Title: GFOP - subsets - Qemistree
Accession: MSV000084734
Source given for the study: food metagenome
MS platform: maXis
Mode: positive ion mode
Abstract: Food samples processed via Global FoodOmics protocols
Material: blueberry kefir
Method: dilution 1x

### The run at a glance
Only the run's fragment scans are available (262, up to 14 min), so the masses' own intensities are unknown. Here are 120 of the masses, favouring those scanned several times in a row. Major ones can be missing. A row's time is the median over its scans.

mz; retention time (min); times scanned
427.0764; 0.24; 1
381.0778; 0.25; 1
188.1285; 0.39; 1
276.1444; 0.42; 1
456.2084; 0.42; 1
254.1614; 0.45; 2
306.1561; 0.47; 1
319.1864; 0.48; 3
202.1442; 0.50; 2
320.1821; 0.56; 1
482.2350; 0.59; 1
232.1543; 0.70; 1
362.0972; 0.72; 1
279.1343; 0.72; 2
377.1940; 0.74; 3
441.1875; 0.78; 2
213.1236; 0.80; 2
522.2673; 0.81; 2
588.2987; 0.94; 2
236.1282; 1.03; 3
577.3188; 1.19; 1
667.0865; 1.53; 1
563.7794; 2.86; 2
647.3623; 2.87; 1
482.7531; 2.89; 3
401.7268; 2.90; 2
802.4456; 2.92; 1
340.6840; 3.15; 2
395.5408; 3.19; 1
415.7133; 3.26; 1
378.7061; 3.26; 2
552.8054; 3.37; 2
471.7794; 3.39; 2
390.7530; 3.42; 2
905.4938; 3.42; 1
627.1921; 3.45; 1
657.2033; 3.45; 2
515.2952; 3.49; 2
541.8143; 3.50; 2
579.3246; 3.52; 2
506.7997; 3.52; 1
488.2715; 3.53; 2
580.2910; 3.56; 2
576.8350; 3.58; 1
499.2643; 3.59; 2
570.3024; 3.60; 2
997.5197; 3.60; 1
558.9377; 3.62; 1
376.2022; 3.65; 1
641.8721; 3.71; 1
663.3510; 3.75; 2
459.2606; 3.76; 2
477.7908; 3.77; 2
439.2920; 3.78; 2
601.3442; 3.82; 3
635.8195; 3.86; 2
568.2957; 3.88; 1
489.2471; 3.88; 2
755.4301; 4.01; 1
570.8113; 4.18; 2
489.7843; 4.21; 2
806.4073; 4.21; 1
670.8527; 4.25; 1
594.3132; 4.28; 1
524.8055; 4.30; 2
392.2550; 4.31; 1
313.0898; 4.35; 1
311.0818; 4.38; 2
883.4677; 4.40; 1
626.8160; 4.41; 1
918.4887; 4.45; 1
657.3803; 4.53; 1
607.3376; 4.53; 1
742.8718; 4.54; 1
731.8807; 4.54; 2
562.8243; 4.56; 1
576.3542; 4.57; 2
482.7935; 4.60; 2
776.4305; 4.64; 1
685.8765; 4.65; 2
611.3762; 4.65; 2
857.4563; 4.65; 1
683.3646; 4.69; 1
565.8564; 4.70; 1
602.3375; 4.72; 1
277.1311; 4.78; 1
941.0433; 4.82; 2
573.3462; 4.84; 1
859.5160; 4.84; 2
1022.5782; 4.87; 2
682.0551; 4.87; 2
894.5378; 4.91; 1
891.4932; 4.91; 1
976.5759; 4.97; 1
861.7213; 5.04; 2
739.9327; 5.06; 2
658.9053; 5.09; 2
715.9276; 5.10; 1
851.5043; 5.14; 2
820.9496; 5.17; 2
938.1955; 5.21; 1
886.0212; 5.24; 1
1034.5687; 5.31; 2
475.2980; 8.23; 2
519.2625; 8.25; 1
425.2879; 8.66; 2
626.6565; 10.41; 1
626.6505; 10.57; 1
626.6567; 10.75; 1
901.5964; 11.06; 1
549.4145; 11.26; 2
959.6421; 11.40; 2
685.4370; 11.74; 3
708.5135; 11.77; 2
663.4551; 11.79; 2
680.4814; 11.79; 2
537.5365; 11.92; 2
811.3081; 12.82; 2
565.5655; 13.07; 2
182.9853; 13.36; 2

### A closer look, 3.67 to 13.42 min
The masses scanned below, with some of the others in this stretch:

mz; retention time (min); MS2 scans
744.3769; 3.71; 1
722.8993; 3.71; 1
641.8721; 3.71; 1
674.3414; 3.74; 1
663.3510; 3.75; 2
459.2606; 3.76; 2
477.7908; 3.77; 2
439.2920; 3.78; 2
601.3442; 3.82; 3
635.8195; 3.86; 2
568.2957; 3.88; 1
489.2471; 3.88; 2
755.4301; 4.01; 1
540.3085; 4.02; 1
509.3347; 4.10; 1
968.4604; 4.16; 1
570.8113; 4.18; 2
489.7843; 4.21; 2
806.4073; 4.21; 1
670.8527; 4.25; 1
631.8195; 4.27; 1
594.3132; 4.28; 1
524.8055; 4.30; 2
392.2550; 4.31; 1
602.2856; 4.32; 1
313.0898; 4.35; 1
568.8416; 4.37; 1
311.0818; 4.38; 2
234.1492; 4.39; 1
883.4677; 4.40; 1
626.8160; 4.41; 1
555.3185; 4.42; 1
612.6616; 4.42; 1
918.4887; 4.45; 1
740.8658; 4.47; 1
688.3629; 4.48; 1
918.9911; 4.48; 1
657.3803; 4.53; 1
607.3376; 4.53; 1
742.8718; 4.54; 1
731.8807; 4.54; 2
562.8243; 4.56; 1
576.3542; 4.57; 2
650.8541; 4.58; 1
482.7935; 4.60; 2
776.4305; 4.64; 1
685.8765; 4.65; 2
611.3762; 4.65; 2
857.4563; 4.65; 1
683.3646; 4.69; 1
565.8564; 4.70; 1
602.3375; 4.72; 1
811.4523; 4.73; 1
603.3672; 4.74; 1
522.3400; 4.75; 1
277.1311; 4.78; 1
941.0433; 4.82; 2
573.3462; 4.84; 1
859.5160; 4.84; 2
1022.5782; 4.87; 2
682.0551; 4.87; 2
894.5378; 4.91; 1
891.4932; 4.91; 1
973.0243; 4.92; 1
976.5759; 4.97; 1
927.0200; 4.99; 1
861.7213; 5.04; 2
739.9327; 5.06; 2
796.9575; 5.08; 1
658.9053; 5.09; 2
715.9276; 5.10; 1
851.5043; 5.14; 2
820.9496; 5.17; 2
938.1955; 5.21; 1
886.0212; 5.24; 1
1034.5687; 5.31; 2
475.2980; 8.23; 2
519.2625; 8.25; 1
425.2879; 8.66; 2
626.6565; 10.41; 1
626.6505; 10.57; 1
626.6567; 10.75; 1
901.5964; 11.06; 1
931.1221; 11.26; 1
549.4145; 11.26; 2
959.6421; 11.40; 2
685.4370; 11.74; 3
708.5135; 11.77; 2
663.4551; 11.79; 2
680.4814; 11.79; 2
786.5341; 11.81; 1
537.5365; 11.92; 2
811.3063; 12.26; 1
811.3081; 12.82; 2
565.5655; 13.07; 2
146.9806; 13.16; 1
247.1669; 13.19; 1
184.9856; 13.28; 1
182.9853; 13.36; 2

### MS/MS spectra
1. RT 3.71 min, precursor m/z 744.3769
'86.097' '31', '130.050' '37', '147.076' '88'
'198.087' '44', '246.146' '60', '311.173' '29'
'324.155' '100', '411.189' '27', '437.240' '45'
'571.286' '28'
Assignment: Fragments with one fitting formula: 147.076 C5H11N2O3+, 130.050 C5H8NO3+, 86.097 C5H12N+. Possible markers: 86.097 (leucine or isoleucine immonium). No formula scored well. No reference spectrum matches.

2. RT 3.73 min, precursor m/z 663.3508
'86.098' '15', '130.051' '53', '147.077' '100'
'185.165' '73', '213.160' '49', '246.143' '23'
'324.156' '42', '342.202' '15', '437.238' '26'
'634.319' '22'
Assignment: Fragments with one fitting formula: 130.051 C5H8NO3+. No formula scored well. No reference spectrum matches.

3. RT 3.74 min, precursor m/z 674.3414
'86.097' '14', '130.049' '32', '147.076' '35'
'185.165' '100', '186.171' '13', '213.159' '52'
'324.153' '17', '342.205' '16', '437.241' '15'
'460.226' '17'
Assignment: Fragments with one fitting formula: 147.076 C5H11N2O3+, 86.097 C5H12N+. No formula scored well. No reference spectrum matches.

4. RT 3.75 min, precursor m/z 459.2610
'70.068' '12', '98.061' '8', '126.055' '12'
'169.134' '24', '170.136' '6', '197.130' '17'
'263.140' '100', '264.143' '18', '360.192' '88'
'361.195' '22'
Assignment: Likely formula C24H34N4O5 ([M+H]+, ion C24H35N4O5+). (p = 0.98). Class: Polypeptides.
Candidates for C24H34N4O5 [M+H]+, with the chance of each: CC(C)C(N)C(=O)N1CCCC1C(=O)N1CCCC1C(=O)NC(Cc1ccccc1)C(=O)O (in silico) 0.22; not listed 0.78
Annotated peaks: 360.192: C19H26N3O4+ (C5H9NO lost); 263.140: C14H19N2O3+ (C10H16N2O2 lost); 197.130: C10H17N2O2+; 169.134: C9H17N2O+; 126.055: C6H8NO2+; 98.061: C5H8NO+

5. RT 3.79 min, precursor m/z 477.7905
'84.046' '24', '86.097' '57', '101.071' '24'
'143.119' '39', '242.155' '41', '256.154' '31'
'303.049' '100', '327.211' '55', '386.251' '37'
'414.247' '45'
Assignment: Fragments with one fitting formula: 143.119 C7H15N2O+, 101.071 C4H9N2O+, 86.097 C5H12N+. Possible markers: 86.097 (leucine or isoleucine immonium). No formula scored well. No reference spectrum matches.

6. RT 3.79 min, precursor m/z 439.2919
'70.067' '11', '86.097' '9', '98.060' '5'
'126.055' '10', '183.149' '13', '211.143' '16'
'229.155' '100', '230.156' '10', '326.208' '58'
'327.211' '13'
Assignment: Likely formula C22H38N4O5 ([M+H]+, ion C22H39N4O5+). (p = 1.00). Class: Polypeptides.
Candidates for C22H38N4O5 [M+H]+, with the chance of each: CC(C)CC(N)C(=O)N1CCCC1C(=O)N1CCCC1C(=O)NC(CC(C)C)C(=O)O 0.13; CCC(C)C(N)C(=O)N1CCCC1C(=O)N1CCCC1C(=O)NC(CC(C)C)C(=O)O (in silico) 0.06; CCC(C)C(N)C(=O)N1CCCC1C(=O)N1CCCC1C(=O)NC(C(=O)O)C(C)CC (in silico) 0.05; CCC(C)C(NC(=O)C1CCCN1C(=O)C1CCCN1C(=O)C(N)CC(C)C)C(=O)O (in silico) 0.04; not listed 0.72
Annotated peaks: 326.208: C16H28N3O4+ (C6H11NO lost); 229.155: C11H21N2O3+; 211.143: C11H19N2O2+; 183.149: C10H19N2O+; 126.055: C6H8NO2+; 98.060: C5H8NO+; 86.097: C5H12N+

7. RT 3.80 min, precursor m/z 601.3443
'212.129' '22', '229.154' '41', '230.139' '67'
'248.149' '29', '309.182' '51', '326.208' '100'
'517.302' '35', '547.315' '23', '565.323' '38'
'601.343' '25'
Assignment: Best ion formula, uncertain: C28H49N4O10+. (p = 0.76).
Annotated peaks: 601.343: C28H49N4O10+ precursor; 565.323: C28H45N4O8+ (2 H2O lost); 547.315: C28H43N4O7+ (3 H2O lost); 326.208: C16H28N3O4+; 309.182: C16H25N2O4+; 248.149: C11H22NO5+; 230.139: C11H20NO4+; 229.154: C11H21N2O3+; 212.129: C11H18NO3+

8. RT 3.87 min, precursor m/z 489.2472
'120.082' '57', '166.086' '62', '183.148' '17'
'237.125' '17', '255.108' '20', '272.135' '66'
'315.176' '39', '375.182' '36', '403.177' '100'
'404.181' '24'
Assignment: No formula scored well. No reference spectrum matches.

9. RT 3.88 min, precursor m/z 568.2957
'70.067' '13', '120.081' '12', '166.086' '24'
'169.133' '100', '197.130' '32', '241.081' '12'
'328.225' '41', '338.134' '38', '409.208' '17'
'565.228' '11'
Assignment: Likely formula C26H41N5O9 ([M+H]+, ion C26H42N5O9+). (p = 0.93). Class: Polypeptides.
Candidates for C26H41N5O9 [M+H]+, with the chance of each: CC(C)CC(NC(=O)C(NC(=O)C1CCCN1C(=O)C(CCC(=O)O)NC(=O)C1CCC(=O)N1)C(C)C)C(=O)O (in silico) 0.08; CCC(C)C(NC(=O)C(NC(=O)C1CCCN1C(=O)C(CCC(=O)O)NC(=O)C1CCC(=O)N1)C(C)C)C(=O)O (in silico) 0.03; not listed 0.89
Annotated peaks: 409.208: C19H29N4O6+ (C7H13NO3 lost); 338.134: C15H20N3O6+; 197.130: C10H17N2O2+; 169.133: C9H17N2O+; 166.086: C9H12NO2+; 120.081: C8H10N+

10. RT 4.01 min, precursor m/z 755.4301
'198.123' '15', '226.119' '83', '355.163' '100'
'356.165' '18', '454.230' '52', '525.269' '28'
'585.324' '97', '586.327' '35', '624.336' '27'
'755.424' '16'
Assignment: Likely formula C34H58N8O11 ([M+H]+, ion C34H59N8O11+). (p = 0.91).
Annotated peaks: 755.424: C34H59N8O11+ precursor; 226.119: C10H16N3O3+; 198.123: C9H16N3O2+

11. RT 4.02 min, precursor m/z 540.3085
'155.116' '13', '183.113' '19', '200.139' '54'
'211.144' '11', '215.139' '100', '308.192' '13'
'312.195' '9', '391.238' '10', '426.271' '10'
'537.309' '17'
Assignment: No formula scored well. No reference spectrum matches.

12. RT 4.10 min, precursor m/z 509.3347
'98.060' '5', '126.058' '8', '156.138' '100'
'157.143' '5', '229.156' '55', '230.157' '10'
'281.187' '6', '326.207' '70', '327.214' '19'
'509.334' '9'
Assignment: Formula candidates: C24H50N2O7P+ 0.28. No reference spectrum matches.

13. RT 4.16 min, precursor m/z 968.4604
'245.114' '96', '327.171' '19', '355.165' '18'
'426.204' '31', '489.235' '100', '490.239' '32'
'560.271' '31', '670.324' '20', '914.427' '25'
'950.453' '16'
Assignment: Precursor loses H2O to 950.453, 3 H2O to 914.427. No formula scored well. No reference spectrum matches.

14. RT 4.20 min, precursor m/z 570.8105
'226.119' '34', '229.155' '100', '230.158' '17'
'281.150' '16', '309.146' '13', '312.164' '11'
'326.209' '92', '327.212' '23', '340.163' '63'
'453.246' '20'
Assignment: No formula scored well. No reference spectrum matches.

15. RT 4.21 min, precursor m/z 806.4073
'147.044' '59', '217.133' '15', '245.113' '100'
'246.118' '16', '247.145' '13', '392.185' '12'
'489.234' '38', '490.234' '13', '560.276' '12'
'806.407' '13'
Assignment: [M+H]+ of C41H55N7O10; a weak lead is CC(NC(=O)C(NC(=O)C(N)Cc1ccccc1)C(C)C)C(=O)N1CCCC1C(=O)NC(Cc1ccccc1)C(=O)N1CCCC1C(=O)NC(CCC(=O)O)C(=O)O or something close to it. (p = 0.57). Class: Carboxylic acids and derivatives.
Annotated peaks: 806.407: C41H56N7O10+ precursor; 560.276: C32H38N3O6+; 490.234: C28H32N3O5+; 489.234: C24H33N4O7+; 247.145: C14H19N2O2+; 217.133: C13H17N2O+; 147.044: C9H7O2+

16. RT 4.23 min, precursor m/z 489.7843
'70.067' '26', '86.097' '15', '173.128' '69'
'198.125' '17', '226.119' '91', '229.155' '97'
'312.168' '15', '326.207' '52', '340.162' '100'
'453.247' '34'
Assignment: Fragments with one fitting formula: 86.097 C5H12N+. No formula scored well. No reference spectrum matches.

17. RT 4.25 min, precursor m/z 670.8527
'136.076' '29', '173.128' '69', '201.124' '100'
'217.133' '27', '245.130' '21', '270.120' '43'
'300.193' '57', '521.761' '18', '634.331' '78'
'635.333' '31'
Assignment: Fragments with one fitting formula: 136.076 C8H10NO+. Possible markers: 136.076 (tyrosine immonium). No formula scored well. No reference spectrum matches.

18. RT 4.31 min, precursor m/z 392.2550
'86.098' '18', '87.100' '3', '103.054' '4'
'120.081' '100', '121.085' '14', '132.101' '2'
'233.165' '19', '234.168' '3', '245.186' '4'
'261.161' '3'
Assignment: [M+H]+ of C21H33N3O4; a weak lead is Phe-Leu-Ile, CCC(C)C(NC(=O)C(CC(C)C)NC(=O)C(N)Cc1ccccc1)C(=O)O or something close to it. (p = 0.53). Class: Polypeptides.
Annotated peaks: 245.186: C12H25N2O3+ (C9H9NO lost); 233.165: C14H21N2O+ (C7H13NO3 lost); 120.081: C8H10N+

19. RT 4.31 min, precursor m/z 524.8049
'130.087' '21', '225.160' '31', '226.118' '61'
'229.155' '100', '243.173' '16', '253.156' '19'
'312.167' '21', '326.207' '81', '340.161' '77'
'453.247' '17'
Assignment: Fragments with one fitting formula: 130.087 C6H12NO2+. No formula scored well. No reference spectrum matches.

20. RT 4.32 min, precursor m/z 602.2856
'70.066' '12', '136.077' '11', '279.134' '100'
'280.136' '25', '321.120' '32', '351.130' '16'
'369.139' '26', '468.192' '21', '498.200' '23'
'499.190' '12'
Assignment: Fragments with one fitting formula: 136.077 C8H10NO+, 70.066 C4H8N+. No formula scored well. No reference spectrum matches.

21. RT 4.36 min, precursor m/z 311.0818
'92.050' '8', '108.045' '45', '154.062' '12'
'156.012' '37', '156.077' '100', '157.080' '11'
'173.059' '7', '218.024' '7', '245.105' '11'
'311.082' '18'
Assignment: Likely Sulfadimethoxine, COc1cc(NS(=O)(=O)c2ccc(N)cc2)nc(OC)n1 (C12H14N4O4S, [M+H]+). (p = 0.79). Class: Benzene and substituted derivatives.
Candidates for C12H14N4O4S [M+H]+, with the chance of each: Sulfadimethoxine, COc1cc(NS(=O)(=O)c2ccc(N)cc2)nc(OC)n1 0.79; sulphamoprine, COc1cc(OC)nc(NS(=O)(=O)c2ccc(N)cc2)n1 0.09; Sulfadoxine, COc1ncnc(NS(=O)(=O)c2ccc(N)cc2)c1OC 0.05; not listed 0.07
Annotated peaks: 311.082: C12H15N4O4S+ precursor; 218.024: C6H8N3O4S+ (*S(=O)(=O)Nc1cc(OC)nc(OC)n1); 156.077: C6H10N3O2+ (*Nc1cc(OC)nc(OC)n1); 156.012: C6H6NO2S+ (*S(=O)(=O)c1ccc(N)cc1); 154.062: C6H8N3O2+ (*Nc1cc(OC)nc(OC)n1); 108.045: C6H6NO+; 92.050: C6H6N+ (*c1ccc(N)cc1)

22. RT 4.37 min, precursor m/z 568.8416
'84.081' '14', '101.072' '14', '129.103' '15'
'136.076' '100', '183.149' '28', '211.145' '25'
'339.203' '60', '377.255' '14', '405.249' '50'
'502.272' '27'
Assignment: Fragments with one fitting formula: 136.076 C8H10NO+, 84.081 C5H10N+. Possible markers: 136.076 (tyrosine immonium). No formula scored well. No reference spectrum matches.

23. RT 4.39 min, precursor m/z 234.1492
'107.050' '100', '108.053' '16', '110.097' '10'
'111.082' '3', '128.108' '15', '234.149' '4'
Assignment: Composition C14H20NO2+; not identified further. (p = 0.99).
Annotated peaks: 234.149: C14H20NO2+ precursor; 128.108: C7H14NO+ (C7H6O lost); 110.097: C7H12N+ (C7H8O2 lost); 107.050: C7H7O+ (C7H13NO lost)

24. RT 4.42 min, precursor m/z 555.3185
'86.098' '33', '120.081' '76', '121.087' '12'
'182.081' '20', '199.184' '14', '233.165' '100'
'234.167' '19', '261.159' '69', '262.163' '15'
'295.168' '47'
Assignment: Likely formula C30H42N4O6 ([M+H]+, ion C30H43N4O6+). (p = 1.00).
Candidates for C30H42N4O6 [M+H]+, with the chance of each: CC(C)CC(NC(=O)C(N)Cc1ccccc1)C(=O)NC(CC(C)C)C(=O)NC(Cc1ccc(O)cc1)C(=O)O (in silico) 0.07; CCC(C)C(NC(=O)C(N)Cc1ccccc1)C(=O)NC(CC(C)C)C(=O)NC(Cc1ccc(O)cc1)C(=O)O (in silico) 0.04; not listed 0.89
Annotated peaks: 295.168: C20H23O2+; 261.159: C15H21N2O2+; 233.165: C14H21N2O+; 182.081: C9H12NO3+; 120.081: C8H10N+

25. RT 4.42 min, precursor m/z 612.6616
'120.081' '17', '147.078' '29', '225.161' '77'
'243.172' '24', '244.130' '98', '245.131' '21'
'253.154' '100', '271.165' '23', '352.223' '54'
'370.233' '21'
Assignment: Fragments with one fitting formula: 120.081 C8H10N+. Possible markers: 120.081 (phenylalanine immonium). No formula scored well. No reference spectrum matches.

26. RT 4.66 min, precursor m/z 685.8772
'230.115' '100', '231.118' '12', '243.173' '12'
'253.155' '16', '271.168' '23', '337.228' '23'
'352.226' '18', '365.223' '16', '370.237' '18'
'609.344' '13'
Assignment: No formula scored well. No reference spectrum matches.

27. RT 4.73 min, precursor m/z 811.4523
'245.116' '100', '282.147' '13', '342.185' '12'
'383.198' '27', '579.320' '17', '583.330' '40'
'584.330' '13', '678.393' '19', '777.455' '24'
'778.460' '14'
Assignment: Best ion formula, uncertain: C42H67O15+. This scan alone may not settle the call. (p = 0.53).
Candidates for C42H66O15 [M+H]+, with the chance of each: Esculentoside C, COC(=O)C1(C)CCC2(C(=O)O)CCC3(C)C(=CCC4C5(C)CCC(OC6OCC(OC7OC(CO)C(O)C(O)C7O)C(O)C6O)C(C)(CO)C5CCC43C)C2C1 0.11; COC(=O)C1(C)CCC2(C(=O)OC3OC(CO)C(O)C(O)C3O)CCC3(C)C(=CCC4C5(C)CCC(OC6OCC(O)C(O)C6O)C(C)(CO)C5CCC43C)C2C1 0.11; COC(=O)C1(C)CCC2(C(=O)O)CCC3(C)C(=CCC4C5(C)CCC(OC6OCC(O)C(O)C6OC6OC(CO)C(O)C(O)C6O)C(C)(CO)C5CCC43C)C2C1 0.03; not listed 0.75
Annotated peaks: 678.393: C37H58O11+•; 583.330: C27H51O13+; 282.147: C15H22O5+•; 245.116: C15H17O3+

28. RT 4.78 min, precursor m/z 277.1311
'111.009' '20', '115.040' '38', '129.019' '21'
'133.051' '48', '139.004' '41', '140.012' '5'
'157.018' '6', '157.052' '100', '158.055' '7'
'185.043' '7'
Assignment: Fragments with one fitting formula: 115.040 C5H7O3+. No formula scored well. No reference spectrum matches.

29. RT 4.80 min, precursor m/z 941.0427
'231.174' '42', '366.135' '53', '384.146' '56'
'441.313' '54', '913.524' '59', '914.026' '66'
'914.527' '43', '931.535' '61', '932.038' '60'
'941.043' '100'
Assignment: No formula scored well. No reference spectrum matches.

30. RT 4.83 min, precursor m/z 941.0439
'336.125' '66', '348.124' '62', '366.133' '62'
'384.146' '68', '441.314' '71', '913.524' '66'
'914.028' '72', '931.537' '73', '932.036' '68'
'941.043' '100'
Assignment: Precursor loses HCN to 914.028. No formula scored well. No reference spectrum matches.

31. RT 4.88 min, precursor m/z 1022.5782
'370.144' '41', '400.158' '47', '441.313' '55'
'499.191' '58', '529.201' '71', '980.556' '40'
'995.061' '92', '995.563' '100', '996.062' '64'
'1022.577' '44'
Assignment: Precursor loses HCN to 995.563. No formula scored well. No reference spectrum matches.

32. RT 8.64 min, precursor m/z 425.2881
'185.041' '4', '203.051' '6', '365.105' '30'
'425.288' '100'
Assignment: Best ion formula, uncertain: C22H42NaO6+. This ion alone may not settle the call.

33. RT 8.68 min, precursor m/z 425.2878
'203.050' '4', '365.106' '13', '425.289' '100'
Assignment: Best ion formula, uncertain: C22H42NaO6+. This ion alone may not settle the call.

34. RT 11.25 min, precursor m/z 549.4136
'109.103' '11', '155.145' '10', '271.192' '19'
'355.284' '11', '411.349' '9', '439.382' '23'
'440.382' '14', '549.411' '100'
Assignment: Composition C31H58NaO6+; not identified further. This ion alone may not settle the call.

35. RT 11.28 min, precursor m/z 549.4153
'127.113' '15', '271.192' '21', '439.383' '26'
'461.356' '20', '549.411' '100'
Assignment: Best ion formula, uncertain: C31H58NaO6+. This scan alone may not settle the call.

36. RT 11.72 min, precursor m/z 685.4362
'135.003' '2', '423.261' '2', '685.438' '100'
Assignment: Composition C42H63NaO4P+; not identified further. This ion alone may not settle the call.

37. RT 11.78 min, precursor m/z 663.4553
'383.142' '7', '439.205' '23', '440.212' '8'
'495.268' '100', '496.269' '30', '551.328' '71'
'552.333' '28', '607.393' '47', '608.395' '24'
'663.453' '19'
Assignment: Putatively Tris(2,4-di-tert-butylphenyl)phosphate (C42H63O4P, [M+H]+): CC(C)(C)c1ccc(OP(=O)(Oc2ccc(C(C)(C)C)cc2C(C)(C)C)Oc2ccc(C(C)(C)C)cc2C(C)(C)C)c(C(C)(C)C)c1.
Annotated peaks: 663.453: C42H64O4P+ precursor; 608.395: C38H57O4P+•; 607.393: C38H56O4P+ (C4H8 lost); 551.328: C34H48O4P+ (C8H16 lost); 495.268: C30H40O4P+ (C12H24 lost); 439.205: C26H32O4P+; 383.142: C22H24O4P+

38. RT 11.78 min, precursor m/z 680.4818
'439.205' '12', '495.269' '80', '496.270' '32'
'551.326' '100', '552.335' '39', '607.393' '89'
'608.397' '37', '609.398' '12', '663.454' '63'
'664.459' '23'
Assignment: Comes out with scan 37, and together they fit one molecule, C42H63O4P, as [M+H]+ there and [M+NH4]+ here. Likely Tris(2,4-di-tert-butylphenyl)phosphate, CC(C)(C)c1ccc(OP(=O)(Oc2ccc(C(C)(C)C)cc2C(C)(C)C)Oc2ccc(C(C)(C)C)cc2C(C)(C)C)c(C(C)(C)C)c1 (C42H63O4P, [M+NH4]+). (p = 0.80).
Candidates for C42H63O4P [M+NH4]+, with the chance of each: Tris(2,4-di-tert-butylphenyl)phosphate, CC(C)(C)c1ccc(OP(=O)(Oc2ccc(C(C)(C)C)cc2C(C)(C)C)Oc2ccc(C(C)(C)C)cc2C(C)(C)C)c(C(C)(C)C)c1 0.80; not listed 0.20
Annotated peaks: 663.454: C42H64O4P+ (NH3 lost); 607.393: C38H56O4P+ (C4H11N lost); 552.335: C34H49O4P+•; 551.326: C34H48O4P+ (C8H19N lost); 495.269: C30H40O4P+ (C12H27N lost); 439.205: C26H32O4P+

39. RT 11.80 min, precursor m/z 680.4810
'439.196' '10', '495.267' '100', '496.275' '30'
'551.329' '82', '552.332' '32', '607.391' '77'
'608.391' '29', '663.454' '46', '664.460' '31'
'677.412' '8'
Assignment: Elutes with scan 37, and together they fit one molecule, C42H63O4P, as [M+H]+ there and [M+NH4]+ here. Likely Tris(2,4-di-tert-butylphenyl)phosphate, CC(C)(C)c1ccc(OP(=O)(Oc2ccc(C(C)(C)C)cc2C(C)(C)C)Oc2ccc(C(C)(C)C)cc2C(C)(C)C)c(C(C)(C)C)c1 (C42H63O4P, [M+NH4]+). (p = 0.80). Class: Organic phosphoric acids and derivatives.
Candidates for C42H63O4P [M+NH4]+, with the chance of each: Tris(2,4-di-tert-butylphenyl)phosphate, CC(C)(C)c1ccc(OP(=O)(Oc2ccc(C(C)(C)C)cc2C(C)(C)C)Oc2ccc(C(C)(C)C)cc2C(C)(C)C)c(C(C)(C)C)c1 0.80; not listed 0.20
Annotated peaks: 664.460: C42H65O4P+•; 663.454: C42H64O4P+ (NH3 lost); 607.391: C38H56O4P+ (C4H11N lost); 551.329: C34H48O4P+ (C8H19N lost); 496.275: C30H41O4P+•; 495.267: C30H40O4P+ (C12H27N lost)

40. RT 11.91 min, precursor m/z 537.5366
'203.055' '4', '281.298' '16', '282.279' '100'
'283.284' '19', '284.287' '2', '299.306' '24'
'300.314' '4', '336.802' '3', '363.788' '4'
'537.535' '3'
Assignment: [M+H]+ of C34H68N2O2; a weak lead is N-[2-(hexadecanoylamino)ethyl]hexadecanamide, CCCCCCCCCCCCCCCC(=O)NCCNC(=O)CCCCCCCCCCCCCCC or something close to it. (p = 0.68). Class: Fatty Acyls.
Annotated peaks: 537.535: C34H69N2O2+ precursor; 299.306: C18H39N2O+; 282.279: C18H36NO+

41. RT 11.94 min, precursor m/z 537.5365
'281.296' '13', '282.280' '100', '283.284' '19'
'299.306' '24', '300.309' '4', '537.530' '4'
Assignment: [M+H]+ of C34H68N2O2; a weak lead is N-[2-(hexadecanoylamino)ethyl]hexadecanamide, CCCCCCCCCCCCCCCC(=O)NCCNC(=O)CCCCCCCCCCCCCCC or something close to it. (p = 0.68). Class: Fatty Acyls.
Annotated peaks: 537.530: C34H69N2O2+ precursor; 299.306: C18H39N2O+; 282.280: C18H36NO+; 281.296: C18H37N2+

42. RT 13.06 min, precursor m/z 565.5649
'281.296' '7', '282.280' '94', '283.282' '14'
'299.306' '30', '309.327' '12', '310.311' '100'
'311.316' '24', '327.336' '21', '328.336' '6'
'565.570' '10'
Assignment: [M+H]+ of C36H72N2O2; a weak lead is N-[2-(hexadecanoylamino)ethyl]octadecanamide, CCCCCCCCCCCCCCCCCC(=O)NCCNC(=O)CCCCCCCCCCCCCCC or something close to it. (p = 0.63). Class: Fatty Acyls.
Annotated peaks: 565.570: C36H73N2O2+ precursor; 327.336: C20H43N2O+; 310.311: C20H40NO+; 309.327: C20H41N2+; 299.306: C18H39N2O+; 282.280: C18H36NO+; 281.296: C18H37N2+

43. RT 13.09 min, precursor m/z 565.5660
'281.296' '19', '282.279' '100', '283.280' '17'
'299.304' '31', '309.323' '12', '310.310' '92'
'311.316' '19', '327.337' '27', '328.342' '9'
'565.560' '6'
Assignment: [M+H]+ of C36H72N2O2; a weak lead is N-[2-(hexadecanoylamino)ethyl]octadecanamide, CCCCCCCCCCCCCCCCCC(=O)NCCNC(=O)CCCCCCCCCCCCCCC or something close to it. (p = 0.63). Class: Fatty Acyls.
Annotated peaks: 565.560: C36H73N2O2+ precursor; 327.337: C20H43N2O+; 310.310: C20H40NO+; 299.304: C18H39N2O+; 282.279: C18H36NO+; 281.296: C18H37N2+

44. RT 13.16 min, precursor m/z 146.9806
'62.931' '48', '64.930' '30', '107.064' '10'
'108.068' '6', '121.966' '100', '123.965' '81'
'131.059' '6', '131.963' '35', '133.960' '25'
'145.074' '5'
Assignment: Likely inorganic or metal-containing ion. (p = 0.80)

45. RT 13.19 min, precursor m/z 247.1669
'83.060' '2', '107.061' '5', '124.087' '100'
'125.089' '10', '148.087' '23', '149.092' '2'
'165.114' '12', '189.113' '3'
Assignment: Best ion formula, uncertain: C12H19N6+. (p = 0.74).
Annotated peaks: 165.114: C8H13N4+ (C4H6N2 lost); 148.087: C8H10N3+ (C4H9N3 lost); 124.087: C6H10N3+ (C6H9N3 lost); 107.061: C6H7N2+ (C6H12N4 lost)

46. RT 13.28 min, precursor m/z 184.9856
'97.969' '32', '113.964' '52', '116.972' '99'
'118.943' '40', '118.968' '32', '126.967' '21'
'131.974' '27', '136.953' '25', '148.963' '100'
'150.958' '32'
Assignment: Likely inorganic or metal-containing ion. (p = 0.80)

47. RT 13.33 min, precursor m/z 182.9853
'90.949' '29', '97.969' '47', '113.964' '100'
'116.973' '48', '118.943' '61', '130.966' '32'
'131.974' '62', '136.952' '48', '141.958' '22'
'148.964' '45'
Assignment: Likely inorganic or metal-containing ion. (p = 0.80)

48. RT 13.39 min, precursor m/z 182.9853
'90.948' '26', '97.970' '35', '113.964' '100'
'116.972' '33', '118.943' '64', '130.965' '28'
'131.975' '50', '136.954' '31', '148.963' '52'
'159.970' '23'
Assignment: Likely inorganic or metal-containing ion. (p = 0.80)

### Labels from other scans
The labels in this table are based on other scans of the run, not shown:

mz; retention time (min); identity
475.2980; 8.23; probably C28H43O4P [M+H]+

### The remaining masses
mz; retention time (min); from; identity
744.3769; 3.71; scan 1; unknown
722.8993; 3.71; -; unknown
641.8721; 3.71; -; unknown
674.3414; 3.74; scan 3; unknown
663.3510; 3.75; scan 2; unknown
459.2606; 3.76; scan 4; probably C24H34N4O5 [M+H]+
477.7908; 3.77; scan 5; unknown
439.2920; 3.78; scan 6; probably C22H38N4O5 [M+H]+
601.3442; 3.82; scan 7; tentatively C28H49N4O10+
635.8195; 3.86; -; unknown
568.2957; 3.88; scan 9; probably C26H41N5O9 [M+H]+
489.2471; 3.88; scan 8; unknown
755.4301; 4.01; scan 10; probably C34H58N8O11 [M+H]+
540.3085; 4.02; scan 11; unknown
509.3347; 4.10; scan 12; unknown
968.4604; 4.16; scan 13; unknown
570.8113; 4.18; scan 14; unknown
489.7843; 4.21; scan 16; unknown
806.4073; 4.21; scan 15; tentatively CC(NC(=O)C(NC(=O)C(N)Cc1ccccc1)C(C)C)C(=O)N1CCCC1C(=O)NC(Cc1ccccc1)C(=O)N1CCCC1C(=O)NC(CCC(=O)O)C(=O)O or an isomer, C41H55N7O10 [M+H]+
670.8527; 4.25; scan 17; unknown
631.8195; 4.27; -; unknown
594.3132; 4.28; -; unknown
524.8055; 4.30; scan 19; unknown
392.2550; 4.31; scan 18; tentatively Phe-Leu-Ile or an isomer, C21H33N3O4 [M+H]+
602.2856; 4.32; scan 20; unknown
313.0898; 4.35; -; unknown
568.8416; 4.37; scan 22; unknown
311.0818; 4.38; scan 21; likely Sulfadimethoxine, C12H14N4O4S [M+H]+, often an added standard
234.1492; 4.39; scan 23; C14H20NO2+
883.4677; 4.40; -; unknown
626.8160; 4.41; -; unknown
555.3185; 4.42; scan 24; probably C30H42N4O6 [M+H]+
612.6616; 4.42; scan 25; unknown
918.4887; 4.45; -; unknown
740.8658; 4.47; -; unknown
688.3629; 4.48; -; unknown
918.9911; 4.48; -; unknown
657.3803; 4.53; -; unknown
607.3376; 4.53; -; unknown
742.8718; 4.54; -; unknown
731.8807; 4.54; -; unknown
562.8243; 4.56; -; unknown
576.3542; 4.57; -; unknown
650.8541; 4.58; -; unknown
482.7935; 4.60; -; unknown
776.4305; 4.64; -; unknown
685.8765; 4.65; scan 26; unknown
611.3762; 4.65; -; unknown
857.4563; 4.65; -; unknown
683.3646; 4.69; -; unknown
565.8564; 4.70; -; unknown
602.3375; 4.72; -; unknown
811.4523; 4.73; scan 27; tentatively C42H67O15+
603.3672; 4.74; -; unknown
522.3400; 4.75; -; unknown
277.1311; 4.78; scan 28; unknown
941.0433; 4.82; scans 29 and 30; unknown
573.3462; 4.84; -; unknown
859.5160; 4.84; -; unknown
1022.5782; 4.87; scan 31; unknown
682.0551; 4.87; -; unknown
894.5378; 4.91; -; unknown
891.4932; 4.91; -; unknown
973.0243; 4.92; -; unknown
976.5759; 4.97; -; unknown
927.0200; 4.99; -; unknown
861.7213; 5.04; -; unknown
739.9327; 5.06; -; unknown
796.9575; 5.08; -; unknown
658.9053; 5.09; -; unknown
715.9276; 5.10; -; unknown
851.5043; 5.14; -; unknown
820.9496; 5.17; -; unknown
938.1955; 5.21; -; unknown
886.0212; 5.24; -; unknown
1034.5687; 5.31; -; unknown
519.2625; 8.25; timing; probably [M+2Na-H]+ of the molecule that gives 475.2980 (C28H43O4P)
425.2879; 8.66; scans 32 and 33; tentatively C22H42NaO6+
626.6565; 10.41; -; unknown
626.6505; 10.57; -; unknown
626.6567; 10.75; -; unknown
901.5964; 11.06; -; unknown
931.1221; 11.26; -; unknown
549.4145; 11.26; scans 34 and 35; probably C31H58NaO6+
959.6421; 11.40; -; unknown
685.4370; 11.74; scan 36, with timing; probably [M+Na]+ of the molecule that gives 663.4551 (putatively Tris(2,4-di-tert-butylphenyl)phosphate), usually a lab contaminant
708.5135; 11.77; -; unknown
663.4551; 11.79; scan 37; putatively Tris(2,4-di-tert-butylphenyl)phosphate, C42H63O4P [M+H]+, usually a lab contaminant
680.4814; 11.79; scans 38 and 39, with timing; probably [M+NH4]+ of the molecule that gives 663.4551 (putatively Tris(2,4-di-tert-butylphenyl)phosphate), usually a lab contaminant
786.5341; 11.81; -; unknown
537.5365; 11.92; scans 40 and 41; tentatively N-[2-(hexadecanoylamino)ethyl]hexadecanamide or an isomer, C34H68N2O2 [M+H]+, usually a lab contaminant
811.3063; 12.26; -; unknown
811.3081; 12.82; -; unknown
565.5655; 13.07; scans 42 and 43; tentatively N-[2-(hexadecanoylamino)ethyl]octadecanamide or an isomer, C36H72N2O2 [M+H]+, usually a lab contaminant
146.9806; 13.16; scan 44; probably an inorganic or metal-containing ion
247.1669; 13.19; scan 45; tentatively C12H19N6+
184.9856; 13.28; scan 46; probably an inorganic or metal-containing ion
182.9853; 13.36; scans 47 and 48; probably an inorganic or metal-containing ion

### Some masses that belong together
- At 8.23 min, 2 masses probably come from one molecule, C28H43O4P: 475.2980 [M+H]+ and 519.2625 [M+2Na-H]+.
- At 11.79 min, 3 masses probably come from one molecule, putatively Tris(2,4-di-tert-butylphenyl)phosphate (C42H63O4P), usually a lab contaminant: 663.4551 [M+H]+, 685.4370 [M+Na]+ and 680.4814 [M+NH4]+.